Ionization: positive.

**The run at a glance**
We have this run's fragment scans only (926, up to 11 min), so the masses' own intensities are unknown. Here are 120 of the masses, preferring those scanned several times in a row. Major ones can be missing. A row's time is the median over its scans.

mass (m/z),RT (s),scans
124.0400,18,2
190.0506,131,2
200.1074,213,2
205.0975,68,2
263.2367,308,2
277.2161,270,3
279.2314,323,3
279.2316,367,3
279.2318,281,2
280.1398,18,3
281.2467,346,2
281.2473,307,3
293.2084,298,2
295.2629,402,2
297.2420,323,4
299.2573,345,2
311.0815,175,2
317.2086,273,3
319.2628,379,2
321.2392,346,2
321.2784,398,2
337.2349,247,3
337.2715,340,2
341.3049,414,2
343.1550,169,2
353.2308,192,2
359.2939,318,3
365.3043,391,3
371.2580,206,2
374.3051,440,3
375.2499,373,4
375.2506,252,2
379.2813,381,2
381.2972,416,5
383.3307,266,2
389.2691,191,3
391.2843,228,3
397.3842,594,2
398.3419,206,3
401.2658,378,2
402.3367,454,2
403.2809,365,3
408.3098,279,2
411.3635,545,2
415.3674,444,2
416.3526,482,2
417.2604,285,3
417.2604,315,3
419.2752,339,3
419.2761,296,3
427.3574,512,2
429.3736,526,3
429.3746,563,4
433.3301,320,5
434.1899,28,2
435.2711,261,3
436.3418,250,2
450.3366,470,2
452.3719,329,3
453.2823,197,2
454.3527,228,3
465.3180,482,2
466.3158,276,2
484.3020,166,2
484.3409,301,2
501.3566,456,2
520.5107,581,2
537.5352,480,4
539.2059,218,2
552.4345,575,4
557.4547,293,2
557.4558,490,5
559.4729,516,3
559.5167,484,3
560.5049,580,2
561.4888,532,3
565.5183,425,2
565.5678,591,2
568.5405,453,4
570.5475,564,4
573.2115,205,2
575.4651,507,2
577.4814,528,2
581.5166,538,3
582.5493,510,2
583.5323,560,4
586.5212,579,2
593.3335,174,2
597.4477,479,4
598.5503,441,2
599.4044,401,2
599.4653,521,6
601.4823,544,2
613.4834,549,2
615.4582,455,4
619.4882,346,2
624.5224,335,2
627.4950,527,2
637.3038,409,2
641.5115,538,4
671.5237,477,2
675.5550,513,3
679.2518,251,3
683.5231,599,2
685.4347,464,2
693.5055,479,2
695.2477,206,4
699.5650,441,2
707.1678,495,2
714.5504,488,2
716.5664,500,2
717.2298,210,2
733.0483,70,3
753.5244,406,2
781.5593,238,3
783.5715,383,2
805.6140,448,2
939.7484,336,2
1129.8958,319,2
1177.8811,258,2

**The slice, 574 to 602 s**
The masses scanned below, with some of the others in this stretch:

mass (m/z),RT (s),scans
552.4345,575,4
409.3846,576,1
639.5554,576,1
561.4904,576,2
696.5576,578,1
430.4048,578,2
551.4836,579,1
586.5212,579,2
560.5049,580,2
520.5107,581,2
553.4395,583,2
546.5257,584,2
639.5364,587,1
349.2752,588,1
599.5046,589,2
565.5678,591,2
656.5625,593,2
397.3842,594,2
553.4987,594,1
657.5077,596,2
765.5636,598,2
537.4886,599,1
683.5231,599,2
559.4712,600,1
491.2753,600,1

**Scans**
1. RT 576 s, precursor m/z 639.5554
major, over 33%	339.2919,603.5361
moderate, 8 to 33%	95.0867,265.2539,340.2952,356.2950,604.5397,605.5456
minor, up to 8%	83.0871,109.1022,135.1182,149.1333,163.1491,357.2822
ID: Ion formula probably C39H75O6+.
Peaks: m/z 83.0871 C6H11+; m/z 95.0867 C7H11+; m/z 109.1022 C8H13+; m/z 149.1333 C11H17+; m/z 163.1491 C12H19+; m/z 265.2539 C18H33O+; m/z 339.2919 C21H39O3+; m/z 603.5361 C39H71O4+ (2 H2O lost)

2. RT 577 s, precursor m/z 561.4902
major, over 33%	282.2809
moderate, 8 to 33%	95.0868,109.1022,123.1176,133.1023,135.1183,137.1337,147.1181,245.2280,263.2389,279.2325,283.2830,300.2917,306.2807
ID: Ion formula probably C36H65O4+. Confidence 0.80.
Peaks: m/z 95.0868 C7H11+; m/z 109.1022 C8H13+; m/z 123.1176 C9H15+; m/z 133.1023 C10H13+; m/z 137.1337 C10H17+; m/z 147.1181 C11H15+; m/z 245.2280 C18H29+; m/z 263.2389 C18H31O+; m/z 279.2325 C18H31O2+

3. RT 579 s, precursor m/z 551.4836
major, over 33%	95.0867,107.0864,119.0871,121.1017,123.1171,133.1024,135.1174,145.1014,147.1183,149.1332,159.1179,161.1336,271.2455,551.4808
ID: Ion formula probably C36H64NaO2+. Another ion of the same compound would help confirm this. Confidence 0.68.
Peaks: m/z 95.0867 C7H11+; m/z 107.0864 C8H11+; m/z 119.0871 C9H11+; m/z 123.1171 C9H15+; m/z 133.1024 C10H13+; m/z 145.1014 C11H13+; m/z 147.1183 C11H15+; m/z 149.1332 C11H17+; m/z 159.1179 C12H15+; m/z 161.1336 C12H17+; m/z 551.4808 precursor

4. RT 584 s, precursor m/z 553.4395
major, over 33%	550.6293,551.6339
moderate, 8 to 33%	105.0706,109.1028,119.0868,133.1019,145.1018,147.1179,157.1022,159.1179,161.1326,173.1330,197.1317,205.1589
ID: The ion is C40H57O+. Confidence 0.96. Class: Prenol lipids.
Peaks: m/z 105.0706 C8H9+; m/z 109.1028 C8H13+; m/z 119.0868 C9H11+; m/z 133.1019 C10H13+; m/z 145.1018 C11H13+; m/z 147.1179 C11H15+; m/z 157.1022 C12H13+; m/z 159.1179 C12H15+; m/z 161.1326 C12H17+; m/z 173.1330 C13H17+; m/z 197.1317 C15H17+; m/z 205.1589 C14H21O+

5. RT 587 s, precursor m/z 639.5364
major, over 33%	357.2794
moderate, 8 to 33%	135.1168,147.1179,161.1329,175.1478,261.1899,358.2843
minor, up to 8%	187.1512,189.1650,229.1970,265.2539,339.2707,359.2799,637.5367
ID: Ion formula probably C42H71O4+. Confidence 0.90. Class: Steroids and steroid derivatives.
Peaks: m/z 147.1179 C11H15+; m/z 161.1329 C12H17+; m/z 175.1478 C13H19+; m/z 189.1650 C14H21+; m/z 229.1970 C17H25+; m/z 265.2539 C18H33O+; m/z 339.2707 C24H35O+; m/z 357.2794 C24H37O2+

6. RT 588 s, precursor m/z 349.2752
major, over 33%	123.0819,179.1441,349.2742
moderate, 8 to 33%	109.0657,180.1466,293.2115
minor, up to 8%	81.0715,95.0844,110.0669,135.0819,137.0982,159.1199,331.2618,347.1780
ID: Tentatively 12,15-Epoxy-13,14-dimethyleicosa-10,12,14-trienoic acid, CCCCCc1oc(C=CCCCCCCCCC(=O)O)c(C)c1C or a related isomer (C22H36O3, [M+H]+). Confidence 0.51.
Peaks: m/z 109.0657 C7H9O+; m/z 123.0819 C8H11O+; m/z 135.0819 C9H11O+; m/z 179.1441 C12H19O+ (C10H18O2 lost); m/z 293.2115 C18H29O3+ (C4H8 lost); m/z 331.2618 C22H35O2+ (H2O lost); m/z 349.2742 precursor
Candidates for C22H36O3 [M+H]+, with the chance of each: 0.46 12,15-Epoxy-13,14-dimethyleicosa-10,12,14-trienoic acid, CCCCCc1oc(C=CCCCCCCCCC(=O)O)c(C)c1C; 0.04 10-(4-octylfuran-3-yl)dec-8-enoic acid, CCCCCCCCc1cocc1CC=CCCCCCCC(=O)O; 0.50 other

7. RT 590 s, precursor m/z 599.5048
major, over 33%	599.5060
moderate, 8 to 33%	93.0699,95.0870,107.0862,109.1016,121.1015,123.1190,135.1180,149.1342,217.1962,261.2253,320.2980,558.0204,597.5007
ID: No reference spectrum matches. No confident formula. By mass alone: 149.1342 C11H17+, 109.1016 C8H13+, 107.0862 C8H11+, 95.0870 C7H11+, 93.0699 C7H9+.

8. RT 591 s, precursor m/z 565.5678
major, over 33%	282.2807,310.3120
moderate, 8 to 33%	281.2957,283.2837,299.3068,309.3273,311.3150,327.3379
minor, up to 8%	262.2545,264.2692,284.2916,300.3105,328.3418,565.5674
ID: Likely N-[2-(hexadecanoylamino)ethyl]octadecanamide, CCCCCCCCCCCCCCCCCC(=O)NCCNC(=O)CCCCCCCCCCCCCCC or a close isomer (C36H72N2O2, [M+H]+). Confidence 0.73. Class: Fatty Acyls.
Peaks: m/z 262.2545 C18H32N+; m/z 281.2957 C18H37N2+; m/z 282.2807 C18H36NO+; m/z 299.3068 C18H39N2O+; m/z 309.3273 C20H41N2+; m/z 310.3120 C20H40NO+; m/z 327.3379 C20H43N2O+; m/z 565.5674 precursor

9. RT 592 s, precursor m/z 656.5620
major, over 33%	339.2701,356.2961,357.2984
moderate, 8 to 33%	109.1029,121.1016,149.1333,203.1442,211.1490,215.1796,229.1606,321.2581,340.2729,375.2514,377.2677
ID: Ion formula probably C42H74NO4+. Another ion of the same compound would help confirm this. Confidence 0.75.
Peaks: m/z 149.1333 C11H17+; m/z 203.1442 C14H19O+; m/z 211.1490 C16H19+; m/z 215.1796 C16H23+; m/z 229.1606 C16H21O+; m/z 321.2581 C24H33+; m/z 339.2701 C24H35O+; m/z 356.2961 C24H38NO+; m/z 375.2514 C23H35O4+; m/z 377.2677 C23H37O4+

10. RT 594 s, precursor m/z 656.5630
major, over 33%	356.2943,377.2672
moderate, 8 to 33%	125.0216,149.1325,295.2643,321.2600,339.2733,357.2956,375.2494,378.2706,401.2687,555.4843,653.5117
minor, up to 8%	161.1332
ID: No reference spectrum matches. No confident formula. By mass alone: 161.1332 C12H17+.

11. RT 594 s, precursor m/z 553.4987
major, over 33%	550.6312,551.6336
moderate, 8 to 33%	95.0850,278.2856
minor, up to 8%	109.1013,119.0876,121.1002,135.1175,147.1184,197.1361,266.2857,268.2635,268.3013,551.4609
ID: Ion formula probably C38H65O2+. A better scan would help confirm this. Much of the strong signal is not assigned to this ion.

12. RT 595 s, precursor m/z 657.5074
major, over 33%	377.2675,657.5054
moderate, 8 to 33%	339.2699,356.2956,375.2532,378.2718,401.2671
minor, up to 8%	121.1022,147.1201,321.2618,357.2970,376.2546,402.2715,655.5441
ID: Ion formula probably C39H70NaO6+.
Peaks: m/z 339.2699 C24H35O+; m/z 401.2671 C23H38NaO4+; m/z 657.5054 precursor

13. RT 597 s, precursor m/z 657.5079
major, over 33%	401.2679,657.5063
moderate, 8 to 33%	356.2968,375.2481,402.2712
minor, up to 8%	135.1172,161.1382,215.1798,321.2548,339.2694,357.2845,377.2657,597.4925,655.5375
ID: Ion formula probably C41H69O6+.
Peaks: m/z 215.1798 C16H23+; m/z 339.2694 C24H35O+; m/z 401.2679 C25H37O4+; m/z 597.4925 C39H65O4+ (C2H4O2 lost); m/z 657.5063 precursor

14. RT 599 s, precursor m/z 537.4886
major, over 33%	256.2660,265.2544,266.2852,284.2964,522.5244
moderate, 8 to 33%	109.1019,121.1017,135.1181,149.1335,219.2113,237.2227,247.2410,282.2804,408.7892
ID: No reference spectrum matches. No confident formula. By mass alone: 149.1335 C11H17+, 109.1019 C8H13+.

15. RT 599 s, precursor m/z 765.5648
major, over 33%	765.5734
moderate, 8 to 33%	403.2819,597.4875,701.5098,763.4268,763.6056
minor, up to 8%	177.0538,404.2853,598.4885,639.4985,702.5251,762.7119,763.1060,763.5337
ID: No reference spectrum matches. No confident formula.

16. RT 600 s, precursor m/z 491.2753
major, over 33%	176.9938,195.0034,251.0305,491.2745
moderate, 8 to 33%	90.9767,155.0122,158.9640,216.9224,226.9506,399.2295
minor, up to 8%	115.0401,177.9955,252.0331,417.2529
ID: A weak lead: LPG O-16:1, C22H45O8P, [M+Na]+. Confidence 0.68.
Peaks: m/z 115.0401 C5H7O3+; m/z 176.9938 C3H7NaO5P+; m/z 195.0034 C3H9NaO6P+; m/z 491.2745 precursor

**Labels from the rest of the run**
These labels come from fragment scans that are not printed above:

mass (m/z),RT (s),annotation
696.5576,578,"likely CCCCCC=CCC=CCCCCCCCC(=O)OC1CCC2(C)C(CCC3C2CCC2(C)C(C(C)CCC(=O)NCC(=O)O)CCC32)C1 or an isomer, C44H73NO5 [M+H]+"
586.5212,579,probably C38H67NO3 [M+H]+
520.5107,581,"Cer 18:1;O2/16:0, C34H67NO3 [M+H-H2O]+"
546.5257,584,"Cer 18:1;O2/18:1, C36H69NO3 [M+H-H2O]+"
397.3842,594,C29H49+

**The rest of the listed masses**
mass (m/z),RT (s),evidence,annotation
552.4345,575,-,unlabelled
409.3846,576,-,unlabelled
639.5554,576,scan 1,tentatively C39H75O6+
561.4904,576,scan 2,tentatively C36H65O4+
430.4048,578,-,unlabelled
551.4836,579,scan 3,tentatively C36H64NaO2+
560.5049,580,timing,probably [M+Na]+ of the molecule that gives 520.5107 (Cer 18:1;O2/16:0)
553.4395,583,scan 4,C40H57O+
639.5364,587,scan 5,tentatively C42H71O4+
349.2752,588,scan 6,"tentatively 12,15-Epoxy-13,14-dimethyleicosa-10,12,14-trienoic acid or an isomer, C22H36O3 [M+H]+"
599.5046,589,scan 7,unlabelled
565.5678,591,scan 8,"likely N-[2-(hexadecanoylamino)ethyl]octadecanamide or an isomer, C36H72N2O2 [M+H]+, usually a lab contaminant"
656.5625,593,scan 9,tentatively C42H74NO4+
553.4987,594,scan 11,tentatively C38H65O2+ (the spectrum may be mixed)
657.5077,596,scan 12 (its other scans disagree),tentatively C39H70NaO6+
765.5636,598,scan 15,unlabelled
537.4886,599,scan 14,unlabelled
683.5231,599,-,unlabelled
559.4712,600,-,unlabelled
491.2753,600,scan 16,"tentatively LPG O-16:1, C22H45O8P [M+Na]+"

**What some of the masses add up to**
- At 581 s, 2 masses probably come from one molecule, Cer 18:1;O2/16:0 (C34H67NO3): 520.5107 [M+H-H2O]+ and 560.5049 [M+Na]+.